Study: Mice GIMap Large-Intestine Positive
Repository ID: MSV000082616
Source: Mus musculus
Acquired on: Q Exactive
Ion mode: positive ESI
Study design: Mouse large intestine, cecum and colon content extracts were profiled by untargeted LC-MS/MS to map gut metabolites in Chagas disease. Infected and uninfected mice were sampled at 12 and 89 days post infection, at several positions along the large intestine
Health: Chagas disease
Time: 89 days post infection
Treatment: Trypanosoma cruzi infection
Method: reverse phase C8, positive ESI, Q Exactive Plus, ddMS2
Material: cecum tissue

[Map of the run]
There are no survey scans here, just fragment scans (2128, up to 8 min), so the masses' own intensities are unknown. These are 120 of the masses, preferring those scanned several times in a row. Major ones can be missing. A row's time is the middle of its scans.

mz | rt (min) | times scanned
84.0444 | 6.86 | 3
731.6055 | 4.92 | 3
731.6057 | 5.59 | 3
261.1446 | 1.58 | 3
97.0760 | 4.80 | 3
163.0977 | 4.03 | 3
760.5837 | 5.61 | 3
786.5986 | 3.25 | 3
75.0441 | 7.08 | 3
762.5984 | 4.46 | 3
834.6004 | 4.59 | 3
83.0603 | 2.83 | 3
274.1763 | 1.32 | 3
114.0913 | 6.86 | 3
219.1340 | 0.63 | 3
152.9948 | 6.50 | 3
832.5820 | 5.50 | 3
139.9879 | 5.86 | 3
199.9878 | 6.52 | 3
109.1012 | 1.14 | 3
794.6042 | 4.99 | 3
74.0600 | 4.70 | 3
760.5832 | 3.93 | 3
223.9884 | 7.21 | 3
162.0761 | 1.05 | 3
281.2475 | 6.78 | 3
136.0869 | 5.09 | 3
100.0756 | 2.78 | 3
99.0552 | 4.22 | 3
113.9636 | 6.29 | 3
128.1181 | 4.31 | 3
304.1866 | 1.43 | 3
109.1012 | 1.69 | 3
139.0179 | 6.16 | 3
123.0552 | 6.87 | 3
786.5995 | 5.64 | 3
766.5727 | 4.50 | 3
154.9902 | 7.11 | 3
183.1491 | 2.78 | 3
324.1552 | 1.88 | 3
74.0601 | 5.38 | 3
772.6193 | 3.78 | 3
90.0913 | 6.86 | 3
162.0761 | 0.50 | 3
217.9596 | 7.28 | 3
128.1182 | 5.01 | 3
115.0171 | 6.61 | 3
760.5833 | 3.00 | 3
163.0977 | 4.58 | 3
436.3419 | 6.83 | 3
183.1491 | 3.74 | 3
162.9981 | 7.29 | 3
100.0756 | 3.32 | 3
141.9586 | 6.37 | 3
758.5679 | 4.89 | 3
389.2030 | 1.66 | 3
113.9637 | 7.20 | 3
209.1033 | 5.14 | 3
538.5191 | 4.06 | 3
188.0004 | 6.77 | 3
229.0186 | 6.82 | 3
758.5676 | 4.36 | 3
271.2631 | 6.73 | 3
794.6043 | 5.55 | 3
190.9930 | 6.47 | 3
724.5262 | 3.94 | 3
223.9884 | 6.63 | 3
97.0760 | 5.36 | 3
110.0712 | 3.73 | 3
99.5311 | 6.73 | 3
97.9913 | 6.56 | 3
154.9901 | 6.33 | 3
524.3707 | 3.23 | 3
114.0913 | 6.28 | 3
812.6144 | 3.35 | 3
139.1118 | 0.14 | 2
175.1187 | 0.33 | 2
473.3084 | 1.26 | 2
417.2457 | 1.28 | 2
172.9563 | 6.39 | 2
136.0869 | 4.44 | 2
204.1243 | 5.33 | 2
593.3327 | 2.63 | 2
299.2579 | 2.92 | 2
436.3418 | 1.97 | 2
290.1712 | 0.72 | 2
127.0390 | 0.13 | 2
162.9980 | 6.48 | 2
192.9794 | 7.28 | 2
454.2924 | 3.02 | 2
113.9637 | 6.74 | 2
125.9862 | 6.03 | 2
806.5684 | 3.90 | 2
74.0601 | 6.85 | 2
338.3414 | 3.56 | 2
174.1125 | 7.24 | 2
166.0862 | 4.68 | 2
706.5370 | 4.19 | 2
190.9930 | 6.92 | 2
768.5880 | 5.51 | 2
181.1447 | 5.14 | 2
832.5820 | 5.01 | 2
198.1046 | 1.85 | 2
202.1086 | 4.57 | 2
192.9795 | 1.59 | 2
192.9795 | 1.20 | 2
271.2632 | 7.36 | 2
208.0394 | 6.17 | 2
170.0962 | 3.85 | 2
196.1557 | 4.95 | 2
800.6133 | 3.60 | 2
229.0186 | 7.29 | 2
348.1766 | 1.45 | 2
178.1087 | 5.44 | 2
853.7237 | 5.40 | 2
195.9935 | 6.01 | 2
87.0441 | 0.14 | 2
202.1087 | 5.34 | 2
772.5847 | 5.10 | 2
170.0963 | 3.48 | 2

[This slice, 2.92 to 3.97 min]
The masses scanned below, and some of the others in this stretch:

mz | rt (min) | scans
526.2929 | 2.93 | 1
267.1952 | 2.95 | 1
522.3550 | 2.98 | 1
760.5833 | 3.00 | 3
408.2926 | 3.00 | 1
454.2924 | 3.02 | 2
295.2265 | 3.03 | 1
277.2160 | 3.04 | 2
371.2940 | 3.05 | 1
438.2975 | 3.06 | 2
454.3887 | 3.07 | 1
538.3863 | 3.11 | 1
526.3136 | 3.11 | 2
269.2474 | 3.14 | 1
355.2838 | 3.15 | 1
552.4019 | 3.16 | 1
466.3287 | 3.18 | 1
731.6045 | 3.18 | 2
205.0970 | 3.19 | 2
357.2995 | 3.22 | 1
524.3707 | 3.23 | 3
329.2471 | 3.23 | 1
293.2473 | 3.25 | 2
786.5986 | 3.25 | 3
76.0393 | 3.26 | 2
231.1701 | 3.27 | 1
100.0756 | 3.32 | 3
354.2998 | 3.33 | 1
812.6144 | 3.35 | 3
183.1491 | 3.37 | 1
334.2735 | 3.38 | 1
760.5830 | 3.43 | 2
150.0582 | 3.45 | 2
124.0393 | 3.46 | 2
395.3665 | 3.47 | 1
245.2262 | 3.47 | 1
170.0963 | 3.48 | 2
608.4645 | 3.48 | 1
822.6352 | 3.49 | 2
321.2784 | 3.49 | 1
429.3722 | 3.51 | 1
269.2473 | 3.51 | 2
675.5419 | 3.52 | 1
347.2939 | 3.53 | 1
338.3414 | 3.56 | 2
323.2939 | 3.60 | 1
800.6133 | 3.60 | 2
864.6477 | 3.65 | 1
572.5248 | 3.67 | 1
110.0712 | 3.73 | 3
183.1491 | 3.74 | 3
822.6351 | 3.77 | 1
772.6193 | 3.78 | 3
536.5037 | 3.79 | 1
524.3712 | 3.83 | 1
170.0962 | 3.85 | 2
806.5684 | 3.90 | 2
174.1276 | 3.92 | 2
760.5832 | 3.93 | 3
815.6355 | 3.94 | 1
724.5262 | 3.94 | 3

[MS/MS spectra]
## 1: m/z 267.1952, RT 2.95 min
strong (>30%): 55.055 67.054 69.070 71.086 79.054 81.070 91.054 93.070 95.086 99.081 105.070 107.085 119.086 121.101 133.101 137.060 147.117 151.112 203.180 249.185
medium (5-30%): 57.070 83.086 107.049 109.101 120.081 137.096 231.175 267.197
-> Mass differences fit H2O to 249.185, 2 H2O to 231.175, CH2O2 + H2O to 203.180. Fragments with one fitting formula: 151.112 C10H15O+, 147.117 C11H15+, 137.096 C9H13O+, 137.060 C8H9O2+, 133.101 C10H13+, 121.101 C9H13+, 119.086 C9H11+, 109.101 C8H13+, 107.085 C8H11+, 107.049 C7H7O+, 105.070 C8H9+, 99.081 C6H11O+, 95.086 C7H11+, 93.070 C7H9+, 91.054 C7H7+, 83.086 C6H11+, 81.070 C6H9+, 79.054 C6H7+, 71.086 C5H11+, 69.070 C5H9+, 67.054 C5H7+, 57.070 C4H9+, 55.055 C4H7+.

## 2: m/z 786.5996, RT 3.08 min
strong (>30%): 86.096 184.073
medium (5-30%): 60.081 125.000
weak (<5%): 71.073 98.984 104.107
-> [M+H]+ of PC 36:2, C44H84NO8P (rule-based lipid annotation).
Fragment ions:
  60.081: C3H10N+
  86.096: C5H12N+
  98.984: H4O4P+
  125.000: C2H6O4P+
  184.073: C5H15NO4P+

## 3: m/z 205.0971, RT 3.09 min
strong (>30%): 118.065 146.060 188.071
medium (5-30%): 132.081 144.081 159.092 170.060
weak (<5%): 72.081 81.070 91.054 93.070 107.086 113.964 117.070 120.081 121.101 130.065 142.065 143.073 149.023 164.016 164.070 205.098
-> [M+H]+, C11H12N2O2, c1ccc2c(CC(N)C(=O)O)c[nH]c2c1, Tryptophan [level 2].
Fragment ions:
  91.054: C7H7+ (loss of C4H6N2O2)
  117.070: C9H9+ (loss of C2H4N2O2)
  118.065: C8H8N+ from *c1c[nH]c2ccccc12
  130.065: C9H8N+ indolylmethyl (quinolinium)
  132.081: C9H10N+ from *Cc1c[nH]c2ccccc12
  142.065: C10H8N+ (loss of CH5NO2)
  144.081: C10H10N+ (loss of CH3NO2)
  146.060: C9H8NO+ (loss of C2H5NO)
  159.092: C10H11N2+ tryptophan immonium
  170.060: C11H8NO+ (loss of H2O + NH3)
  188.071: C11H10NO2+ (loss of NH3)
  205.098: C11H13N2O2+ precursor

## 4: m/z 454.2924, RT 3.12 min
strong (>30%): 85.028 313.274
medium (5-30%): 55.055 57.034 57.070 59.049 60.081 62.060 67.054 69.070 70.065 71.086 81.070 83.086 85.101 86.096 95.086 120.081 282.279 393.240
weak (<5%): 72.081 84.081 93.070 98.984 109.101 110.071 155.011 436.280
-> lysophosphatidylethanolamine; LPE 16:0; C21H44NO7P; [M+H]+.
Fragment ions:
  55.055: C4H7+
  57.034: C3H5O+
  57.070: C4H9+
  59.049: C3H7O+
  62.060: C2H8NO+
  67.054: C5H7+
  69.070: C5H9+
  70.065: C4H8N+
  71.086: C5H11+
  81.070: C6H9+
  83.086: C6H11+
  85.028: C4H5O2+
  85.101: C6H13+
  95.086: C7H11+
  109.101: C8H13+
  120.081: C8H10N+
  155.011: C3H8O5P+
  282.279: C18H36NO+ (loss of C3H9O6P)
  313.274: C19H37O3+ (loss of C2H8NO4P)
  393.240: C19H38O6P+ (loss of C2H7NO)

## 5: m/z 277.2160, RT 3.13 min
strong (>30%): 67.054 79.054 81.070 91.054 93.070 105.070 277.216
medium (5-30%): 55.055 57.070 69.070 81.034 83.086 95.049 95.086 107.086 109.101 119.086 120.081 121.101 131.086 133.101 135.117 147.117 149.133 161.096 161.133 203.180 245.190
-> FA 18:4, C18H28O2, [M+H]+ (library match). Double-bond position and branching are not determined.
Fragment ions:
  55.055: C4H7+
  57.070: C4H9+
  67.054: C5H7+
  69.070: C5H9+
  79.054: C6H7+ (loss of C12H22O2)
  81.034: C5H5O+ (loss of C13H24O)
  81.070: C6H9+ (loss of C12H20O2)
  83.086: C6H11+ (loss of C12H18O2)
  91.054: C7H7+ (loss of C11H22O2)
  93.070: C7H9+ (loss of C11H20O2)
  95.049: C6H7O+ (loss of C12H22O)
  95.086: C7H11+ (loss of C11H18O2)
  105.070: C8H9+ (loss of C10H20O2)
  107.086: C8H11+ (loss of C10H18O2)
  109.101: C8H13+ (loss of C10H16O2)
  119.086: C9H11+ (loss of C9H18O2)
  121.101: C9H13+ (loss of C9H16O2)
  131.086: C10H11+ (loss of C8H18O2)
  133.101: C10H13+ (loss of C8H16O2)
  135.117: C10H15+ (loss of C8H14O2)
  147.117: C11H15+ (loss of C7H14O2)
  149.133: C11H17+ (loss of C7H12O2)
  161.133: C12H17+ (loss of C6H12O2)
  277.216: C18H29O2+ precursor

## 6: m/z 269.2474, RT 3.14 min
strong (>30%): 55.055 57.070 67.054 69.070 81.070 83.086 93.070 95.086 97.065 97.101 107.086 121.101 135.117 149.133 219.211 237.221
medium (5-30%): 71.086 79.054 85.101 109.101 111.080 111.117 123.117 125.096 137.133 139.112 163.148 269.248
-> Ion formula C17H33O2+; adduct and structure open. Likely class: Fatty Acyls.
Chance of each structure for C17H34O3 [M+H-H2O]+:
  methyl 7-hydroxyhexadecanoate, CCCCCCCCCC(O)CCCCCC(=O)OC 7%
  methyl 10-hydroxyhexadecanoate, CCCCCCC(O)CCCCCCCCC(=O)OC 7%
  methyl 8-hydroxyhexadecanoate, CCCCCCCCC(O)CCCCCCC(=O)OC 6%
  methyl 6-hydroxyhexadecanoate, CCCCCCCCCCC(O)CCCCC(=O)OC 5%
  methyl 9-hydroxyhexadecanoate, CCCCCCCC(O)CCCCCCCC(=O)OC 3%
  other 72%
Fragment ions:
  55.055: C4H7+
  57.070: C4H9+
  67.054: C5H7+
  69.070: C5H9+
  71.086: C5H11+ (loss of C12H22O2)
  79.054: C6H7+
  81.070: C6H9+ (loss of C11H24O2)
  83.086: C6H11+ (loss of C11H22O2)
  85.101: C6H13+ (loss of C11H20O2)
  93.070: C7H9+
  95.086: C7H11+ (loss of C10H22O2)
  97.065: C6H9O+ (loss of C11H24O)
  97.101: C7H13+ (loss of C10H20O2)
  107.086: C8H11+
  109.101: C8H13+ (loss of C9H20O2)
  111.080: C7H11O+ (loss of C10H22O)
  111.117: C8H15+ (loss of C9H18O2)
  121.101: C9H13+
  123.117: C9H15+ (loss of C8H18O2)
  125.096: C8H13O+ (loss of C9H20O)
  135.117: C10H15+
  137.133: C10H17+ (loss of C7H16O2)
  139.112: C9H15O+ (loss of C8H18O)
  219.211: C16H27+
  237.221: C16H29O+ (loss of CH4O)
  269.248: C17H33O2+ precursor

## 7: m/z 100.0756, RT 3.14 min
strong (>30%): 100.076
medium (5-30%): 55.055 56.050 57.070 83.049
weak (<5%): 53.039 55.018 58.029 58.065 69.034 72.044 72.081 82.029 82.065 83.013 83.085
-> Ion formula C5H10NO+; adduct and structure open.
Fragment ions:
  55.018: C3H3O+ (loss of C2H7N)
  55.055: C4H7+ (loss of CH3NO)
  56.050: C3H6N+ (loss of C2H4O)
  57.070: C4H9+ (loss of HNCO)
  58.029: C2H4NO+ (loss of C3H6)
  72.044: C3H6NO+ (loss of C2H4)
  72.081: C4H10N+ (loss of CO)
  82.065: C5H8N+ (loss of H2O)
  83.049: C5H7O+ (loss of NH3)
  100.076: C5H10NO+ precursor

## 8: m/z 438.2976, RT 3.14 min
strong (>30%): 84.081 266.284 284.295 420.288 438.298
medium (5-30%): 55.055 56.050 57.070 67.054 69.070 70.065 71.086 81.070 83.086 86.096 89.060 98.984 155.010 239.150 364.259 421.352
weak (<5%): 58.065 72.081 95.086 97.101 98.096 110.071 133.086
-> Tentative: LPE O-16:1 (C21H44NO6P, [M+H]+). Belongs to ether lysophosphatidylethanolamine.
Fragment ions:
  81.070: C6H9+
  83.086: C6H11+
  84.081: C5H10N+
  95.086: C7H11+
  97.101: C7H13+
  98.096: C6H12N+
  98.984: H4O4P+
  155.010: C3H8O5P+
  266.284: C18H36N+ (loss of C3H9O6P)
  284.295: C18H38NO+ (loss of C3H7O5P)
  420.288: C21H43NO5P+ (loss of H2O)
  438.298: C21H45NO6P+ precursor

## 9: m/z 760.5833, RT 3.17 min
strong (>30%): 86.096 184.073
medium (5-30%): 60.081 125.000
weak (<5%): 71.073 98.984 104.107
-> PC 34:1, C42H82NO8P, [M+H]+; phosphatidylcholine by its class-specific fragments.
Fragment ions:
  60.081: C3H10N+
  86.096: C5H12N+
  98.984: H4O4P+
  125.000: C2H6O4P+
  184.073: C5H15NO4P+

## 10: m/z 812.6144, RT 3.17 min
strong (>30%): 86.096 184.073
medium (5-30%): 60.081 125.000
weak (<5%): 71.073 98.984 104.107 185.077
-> PC 38:3, C46H86NO8P, [M+H]+; phosphatidylcholine by its class-specific fragments. Sum composition; the individual chains are not resolved.
Fragment ions:
  60.081: C3H10N+
  86.096: C5H12N+
  98.984: H4O4P+
  125.000: C2H6O4P+
  184.073: C5H15NO4P+

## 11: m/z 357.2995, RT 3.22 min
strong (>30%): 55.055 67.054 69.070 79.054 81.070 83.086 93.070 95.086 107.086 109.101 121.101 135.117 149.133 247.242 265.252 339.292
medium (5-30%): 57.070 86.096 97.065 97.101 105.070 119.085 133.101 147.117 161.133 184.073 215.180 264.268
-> Fragments with one fitting formula: 149.133 C11H17+, 147.117 C11H15+, 135.117 C10H15+, 133.101 C10H13+, 121.101 C9H13+, 119.085 C9H11+, 109.101 C8H13+, 107.086 C8H11+, 105.070 C8H9+, 97.101 C7H13+, 97.065 C6H9O+, 95.086 C7H11+, 93.070 C7H9+, 86.096 C5H12N+, 83.086 C6H11+, 81.070 C6H9+, 79.054 C6H7+, 69.070 C5H9+, 67.054 C5H7+, 57.070 C4H9+, 55.055 C4H7+.

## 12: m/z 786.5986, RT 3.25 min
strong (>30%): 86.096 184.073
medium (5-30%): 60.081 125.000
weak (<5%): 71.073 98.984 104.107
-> Level 3: PC 36:2 | C44H84NO8P | [M+H]+. Sum composition; the individual chains are not resolved.
Fragment ions:
  60.081: C3H10N+
  86.096: C5H12N+
  125.000: C2H6O4P+
  184.073: C5H15NO4P+

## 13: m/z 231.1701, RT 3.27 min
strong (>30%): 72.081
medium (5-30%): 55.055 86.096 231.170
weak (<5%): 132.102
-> C11H23N2O3+; most likely C11H22N2O3 as [M+H]+. No structure assigned. Likely class: Carboxylic acids and derivatives.
Chance of each structure for C11H22N2O3 [M+H]+:
  Valylleucine, CC(C)CC(NC(=O)C(N)C(C)C)C(=O)O 8%
  ValylIsoleucine, CCC(C)C(NC(=O)C(N)C(C)C)C(=O)O 5%
  other 87%
Fragment ions:
  55.055: C4H7+ (loss of C7H16N2O3)
  72.081: C4H10N+ (loss of C7H13NO3)
  86.096: C5H12N+ (loss of C6H11NO3)
  132.102: C6H14NO2+ (loss of C5H9NO)
  231.170: C11H23N2O3+ precursor

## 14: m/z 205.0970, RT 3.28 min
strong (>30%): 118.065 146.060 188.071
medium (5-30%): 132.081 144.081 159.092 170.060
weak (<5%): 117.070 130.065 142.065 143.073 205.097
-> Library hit: Tryptophan; C11H12N2O2; [M+H]+; NC(Cc1c[nH]c2ccccc12)C(=O)O. Regioisomers cannot be ruled out by MS2. (Organoheterocyclic compounds > Indoles and derivatives).
Fragment ions:
  117.070: C9H9+ (loss of C2H4N2O2)
  118.065: C8H8N+ from *c1c[nH]c2ccccc12
  130.065: C9H8N+ indolylmethyl (quinolinium)
  132.081: C9H10N+ from *Cc1c[nH]c2ccccc12
  142.065: C10H8N+ (loss of CH5NO2)
  144.081: C10H10N+ (loss of CH3NO2)
  146.060: C9H8NO+ (loss of C2H5NO)
  159.092: C10H11N2+ tryptophan immonium
  170.060: C11H8NO+ (loss of H2O + NH3)
  188.071: C11H10NO2+ (loss of NH3)
  205.097: C11H13N2O2+ precursor

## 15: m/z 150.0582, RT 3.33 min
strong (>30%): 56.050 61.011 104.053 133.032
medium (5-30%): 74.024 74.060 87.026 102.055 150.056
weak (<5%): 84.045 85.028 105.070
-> [M+H]+, C5H11NO2S, CSCCC(N)C(=O)O, Methionine [level 2].
Fragment ions:
  56.050: C3H6N+ (loss of C2H6O2S)
  61.011: C2H5S+ (loss of C3H7NO2)
  74.024: C2H4NO2+ (loss of C3H8S)
  74.060: C3H8NO+ (loss of C2H4OS)
  84.045: C4H6NO+
  85.028: C4H5O2+
  87.026: C4H7S+ (loss of CH5NO2)
  102.055: C4H8NO2+ (loss of CH4S)
  104.053: C4H10NS+ (loss of CH2O2)
  133.032: C5H9O2S+ (loss of NH3)

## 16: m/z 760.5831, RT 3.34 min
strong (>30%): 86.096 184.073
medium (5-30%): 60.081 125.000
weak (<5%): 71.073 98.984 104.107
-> Lipid: PC 34:1 (C42H82NO8P, [M+H]+). Only the total of carbons and double bonds is known.
Fragment ions:
  60.081: C3H10N+
  86.096: C5H12N+
  125.000: C2H6O4P+
  184.073: C5H15NO4P+

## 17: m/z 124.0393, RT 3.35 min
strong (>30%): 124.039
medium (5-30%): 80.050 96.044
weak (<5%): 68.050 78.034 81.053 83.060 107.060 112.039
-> Ion formula C6H6NO2+; adduct and structure open. Likely class: Pyridines and derivatives.
Fragment ions:
  68.050: C4H6N+ (loss of C2O2)
  78.034: C5H4N+ (loss of CH2O2)
  80.050: C5H6N+ (loss of CO2)
  96.044: C5H6NO+ (loss of CO)
  124.039: C6H6NO2+ precursor

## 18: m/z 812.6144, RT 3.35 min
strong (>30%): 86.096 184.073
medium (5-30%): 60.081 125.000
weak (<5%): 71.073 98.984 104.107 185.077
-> [M+H]+ of PC 38:3, C46H86NO8P (rule-based lipid annotation). Only the total of carbons and double bonds is known.
Fragment ions:
  60.081: C3H10N+
  86.096: C5H12N+
  98.984: H4O4P+
  125.000: C2H6O4P+
  184.073: C5H15NO4P+

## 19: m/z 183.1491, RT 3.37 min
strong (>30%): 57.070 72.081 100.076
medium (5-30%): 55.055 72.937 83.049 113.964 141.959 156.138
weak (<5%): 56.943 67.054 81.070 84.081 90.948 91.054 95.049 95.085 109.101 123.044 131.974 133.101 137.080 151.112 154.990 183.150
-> Ion formula C10H19N2O+; adduct and structure open.
Fragment ions:
  55.055: C4H7+ (loss of C6H12N2O)
  57.070: C4H9+ (loss of C6H10N2O)
  72.081: C4H10N+ (loss of C6H9NO)
  83.049: C5H7O+ (loss of C5H12N2)
  100.076: C5H10NO+ (loss of C5H9N)
  156.138: C9H18NO+ (loss of HCN)
  183.150: C10H19N2O+ precursor

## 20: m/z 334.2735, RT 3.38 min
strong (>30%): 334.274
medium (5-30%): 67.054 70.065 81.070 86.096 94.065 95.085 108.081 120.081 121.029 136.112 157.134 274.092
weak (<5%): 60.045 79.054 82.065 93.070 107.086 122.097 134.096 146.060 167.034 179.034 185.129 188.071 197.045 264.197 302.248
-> Ion formula C21H36NO2+; adduct and structure open. A better scan would help confirm this.
Fragment ions:
  60.045: C2H6NO+
  67.054: C5H7+
  70.065: C4H8N+
  79.054: C6H7+
  81.070: C6H9+
  82.065: C5H8N+
  86.096: C5H12N+
  93.070: C7H9+
  94.065: C6H8N+
  95.085: C7H11+
  107.086: C8H11+
  108.081: C7H10N+
  120.081: C8H10N+
  121.029: C7H5O2+
  122.097: C8H12N+
  134.096: C9H12N+
  136.112: C9H14N+ (loss of C12H22O2)
  146.060: C9H8NO+
  264.197: C16H26NO2+ (loss of C5H10)
  302.248: C20H32NO+ (loss of CH4O)
  334.274: C21H36NO2+ precursor

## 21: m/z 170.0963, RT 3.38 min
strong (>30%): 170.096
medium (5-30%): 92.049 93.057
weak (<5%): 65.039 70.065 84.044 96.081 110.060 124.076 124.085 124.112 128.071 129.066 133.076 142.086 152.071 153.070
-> Ion formula C12H12N+; adduct and structure open. Likely class: Benzene and substituted derivatives.
Fragment ions:
  65.039: C5H5+ (loss of C7H7N)
  70.065: C4H8N+ (loss of C8H4)
  92.049: C6H6N+ (loss of C6H6)
  93.057: C6H7N+•
  153.070: C12H9+ (loss of NH3)
  170.096: C12H12N+ precursor

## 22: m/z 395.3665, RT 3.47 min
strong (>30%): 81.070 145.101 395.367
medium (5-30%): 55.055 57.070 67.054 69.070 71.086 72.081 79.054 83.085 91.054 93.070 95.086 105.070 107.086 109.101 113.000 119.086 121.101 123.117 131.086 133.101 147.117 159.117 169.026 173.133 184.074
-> Fragments with one fitting formula: 173.133 C13H17+, 159.117 C12H15+, 147.117 C11H15+, 145.101 C11H13+, 133.101 C10H13+, 131.086 C10H11+, 123.117 C9H15+, 121.101 C9H13+, 119.086 C9H11+, 109.101 C8H13+, 107.086 C8H11+, 105.070 C8H9+, 95.086 C7H11+, 93.070 C7H9+, 91.054 C7H7+, 83.085 C6H11+, 81.070 C6H9+, 79.054 C6H7+, 72.081 C4H10N+, 71.086 C5H11+, 69.070 C5H9+, 67.054 C5H7+, 57.070 C4H9+, 55.055 C4H7+.

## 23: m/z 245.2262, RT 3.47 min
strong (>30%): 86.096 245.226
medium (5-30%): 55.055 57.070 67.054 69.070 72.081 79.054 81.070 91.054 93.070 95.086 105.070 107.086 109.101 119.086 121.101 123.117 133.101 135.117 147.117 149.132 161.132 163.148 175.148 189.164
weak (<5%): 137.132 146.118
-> Mass differences fit C4H8 to 189.164. Fragments with one fitting formula: 163.148 C12H19+, 161.132 C12H17+, 149.132 C11H17+, 147.117 C11H15+, 137.132 C10H17+, 135.117 C10H15+, 133.101 C10H13+, 123.117 C9H15+, 121.101 C9H13+, 119.086 C9H11+, 109.101 C8H13+, 107.086 C8H11+, 105.070 C8H9+, 95.086 C7H11+, 93.070 C7H9+, 91.054 C7H7+, 81.070 C6H9+, 79.054 C6H7+, 69.070 C5H9+, 67.054 C5H7+, 57.070 C4H9+, 55.055 C4H7+.

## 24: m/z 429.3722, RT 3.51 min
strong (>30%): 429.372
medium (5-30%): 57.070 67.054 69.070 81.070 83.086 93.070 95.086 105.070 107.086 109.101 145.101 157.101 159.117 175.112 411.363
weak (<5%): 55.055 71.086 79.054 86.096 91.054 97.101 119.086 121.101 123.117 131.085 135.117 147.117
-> Mass differences fit H2O to 411.363. Fragments with one fitting formula: 159.117 C12H15+, 157.101 C12H13+, 147.117 C11H15+, 145.101 C11H13+, 135.117 C10H15+, 131.085 C10H11+, 123.117 C9H15+, 121.101 C9H13+, 119.086 C9H11+, 109.101 C8H13+, 107.086 C8H11+, 105.070 C8H9+, 97.101 C7H13+, 95.086 C7H11+, 93.070 C7H9+, 91.054 C7H7+, 86.096 C5H12N+, 83.086 C6H11+, 81.070 C6H9+, 79.054 C6H7+, 71.086 C5H11+, 69.070 C5H9+, 67.054 C5H7+, 57.070 C4H9+, 55.055 C4H7+.

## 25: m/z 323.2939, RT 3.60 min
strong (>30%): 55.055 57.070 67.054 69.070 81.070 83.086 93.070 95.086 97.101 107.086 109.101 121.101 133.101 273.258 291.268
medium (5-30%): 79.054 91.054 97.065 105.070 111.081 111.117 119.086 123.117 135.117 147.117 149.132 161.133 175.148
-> A weak lead: FA 20:1;O methyl ester, C21H40O3, [M+H-H2O]+.
Fragment ions:
  55.055: C4H7+
  57.070: C4H9+
  67.054: C5H7+
  69.070: C5H9+
  79.054: C6H7+
  81.070: C6H9+
  83.086: C6H11+
  91.054: C7H7+
  93.070: C7H9+
  95.086: C7H11+
  97.065: C6H9O+
  97.101: C7H13+
  105.070: C8H9+
  107.086: C8H11+
  109.101: C8H13+
  111.081: C7H11O+
  111.117: C8H15+
  119.086: C9H11+
  121.101: C9H13+
  123.117: C9H15+
  133.101: C10H13+
  135.117: C10H15+ (loss of C11H24O2)
  147.117: C11H15+
  149.132: C11H17+ (loss of C10H22O2)
  161.133: C12H17+
  175.148: C13H19+
  273.258: C20H33+
  291.268: C20H35O+ (loss of CH4O)

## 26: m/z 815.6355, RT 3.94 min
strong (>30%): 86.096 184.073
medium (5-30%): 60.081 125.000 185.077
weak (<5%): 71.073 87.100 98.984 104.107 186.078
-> A weak lead: PC 38:2, C46H88NO8P, [M+H]+. What was isolated is the M+1 isotope of that ion.

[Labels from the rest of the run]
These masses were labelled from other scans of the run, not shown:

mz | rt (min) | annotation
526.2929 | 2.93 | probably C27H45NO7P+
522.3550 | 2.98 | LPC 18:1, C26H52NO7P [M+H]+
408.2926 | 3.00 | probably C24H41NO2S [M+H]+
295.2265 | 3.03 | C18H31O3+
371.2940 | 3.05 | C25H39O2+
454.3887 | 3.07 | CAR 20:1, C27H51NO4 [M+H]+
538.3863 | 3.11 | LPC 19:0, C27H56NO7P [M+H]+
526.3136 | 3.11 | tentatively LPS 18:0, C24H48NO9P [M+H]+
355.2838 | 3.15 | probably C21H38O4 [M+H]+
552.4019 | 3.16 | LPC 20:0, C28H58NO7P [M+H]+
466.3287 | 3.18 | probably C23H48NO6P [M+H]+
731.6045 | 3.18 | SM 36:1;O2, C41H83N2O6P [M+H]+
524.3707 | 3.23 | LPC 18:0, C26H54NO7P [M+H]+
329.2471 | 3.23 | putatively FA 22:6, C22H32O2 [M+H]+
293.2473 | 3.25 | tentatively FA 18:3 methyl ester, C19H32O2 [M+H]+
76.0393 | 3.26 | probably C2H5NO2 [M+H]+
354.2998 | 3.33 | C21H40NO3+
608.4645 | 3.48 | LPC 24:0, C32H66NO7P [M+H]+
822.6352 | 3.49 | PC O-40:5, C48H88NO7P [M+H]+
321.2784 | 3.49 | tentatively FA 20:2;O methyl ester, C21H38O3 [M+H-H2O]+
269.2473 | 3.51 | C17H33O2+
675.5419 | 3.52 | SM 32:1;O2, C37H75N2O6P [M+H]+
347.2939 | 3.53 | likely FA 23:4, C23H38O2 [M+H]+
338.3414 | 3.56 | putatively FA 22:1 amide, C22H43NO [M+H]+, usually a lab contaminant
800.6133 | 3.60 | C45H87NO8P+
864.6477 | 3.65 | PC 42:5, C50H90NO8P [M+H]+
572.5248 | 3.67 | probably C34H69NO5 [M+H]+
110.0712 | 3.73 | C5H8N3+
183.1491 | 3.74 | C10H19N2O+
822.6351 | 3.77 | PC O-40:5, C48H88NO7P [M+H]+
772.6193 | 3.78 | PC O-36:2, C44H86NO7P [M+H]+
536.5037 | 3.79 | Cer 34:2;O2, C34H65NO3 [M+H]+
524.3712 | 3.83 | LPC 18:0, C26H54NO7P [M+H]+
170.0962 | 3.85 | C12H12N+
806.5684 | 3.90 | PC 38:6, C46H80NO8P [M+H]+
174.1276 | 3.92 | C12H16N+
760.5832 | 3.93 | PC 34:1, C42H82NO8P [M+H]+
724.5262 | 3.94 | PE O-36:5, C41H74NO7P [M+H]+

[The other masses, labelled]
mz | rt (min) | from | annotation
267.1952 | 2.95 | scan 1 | not assigned
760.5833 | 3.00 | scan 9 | PC 34:1, C42H82NO8P [M+H]+
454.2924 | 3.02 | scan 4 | LPE 16:0, C21H44NO7P [M+H]+
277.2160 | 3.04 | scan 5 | putatively FA 18:4, C18H28O2 [M+H]+
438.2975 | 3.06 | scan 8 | tentatively LPE O-16:1 or an isomer, C21H44NO6P [M+H]+
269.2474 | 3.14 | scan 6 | C17H33O2+
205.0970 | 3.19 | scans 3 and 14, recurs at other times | putatively Tryptophan, C11H12N2O2 [M+H]+ (perhaps background, or a peak's tail)
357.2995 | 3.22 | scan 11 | not assigned
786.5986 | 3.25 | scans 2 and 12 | PC 36:2, C44H84NO8P [M+H]+
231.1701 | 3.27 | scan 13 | probably C11H22N2O3 [M+H]+
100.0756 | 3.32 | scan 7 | C5H10NO+
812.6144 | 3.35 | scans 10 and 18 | PC 38:3, C46H86NO8P [M+H]+
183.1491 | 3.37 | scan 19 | C10H19N2O+
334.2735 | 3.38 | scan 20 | probably C21H36NO2+
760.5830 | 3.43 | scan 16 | PC 34:1, C42H82NO8P [M+H]+
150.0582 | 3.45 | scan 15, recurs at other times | putatively Methionine, C5H11NO2S [M+H]+ (perhaps background, or a peak's tail)
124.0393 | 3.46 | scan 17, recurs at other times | C6H6NO2+ (perhaps background, or a peak's tail)
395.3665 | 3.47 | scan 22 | not assigned
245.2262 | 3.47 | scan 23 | not assigned
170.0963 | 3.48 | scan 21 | C12H12N+
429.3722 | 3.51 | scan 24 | not assigned
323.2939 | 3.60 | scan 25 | tentatively FA 20:1;O methyl ester, C21H40O3 [M+H-H2O]+
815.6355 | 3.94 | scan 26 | perhaps an isotope peak of C46H89NO8P+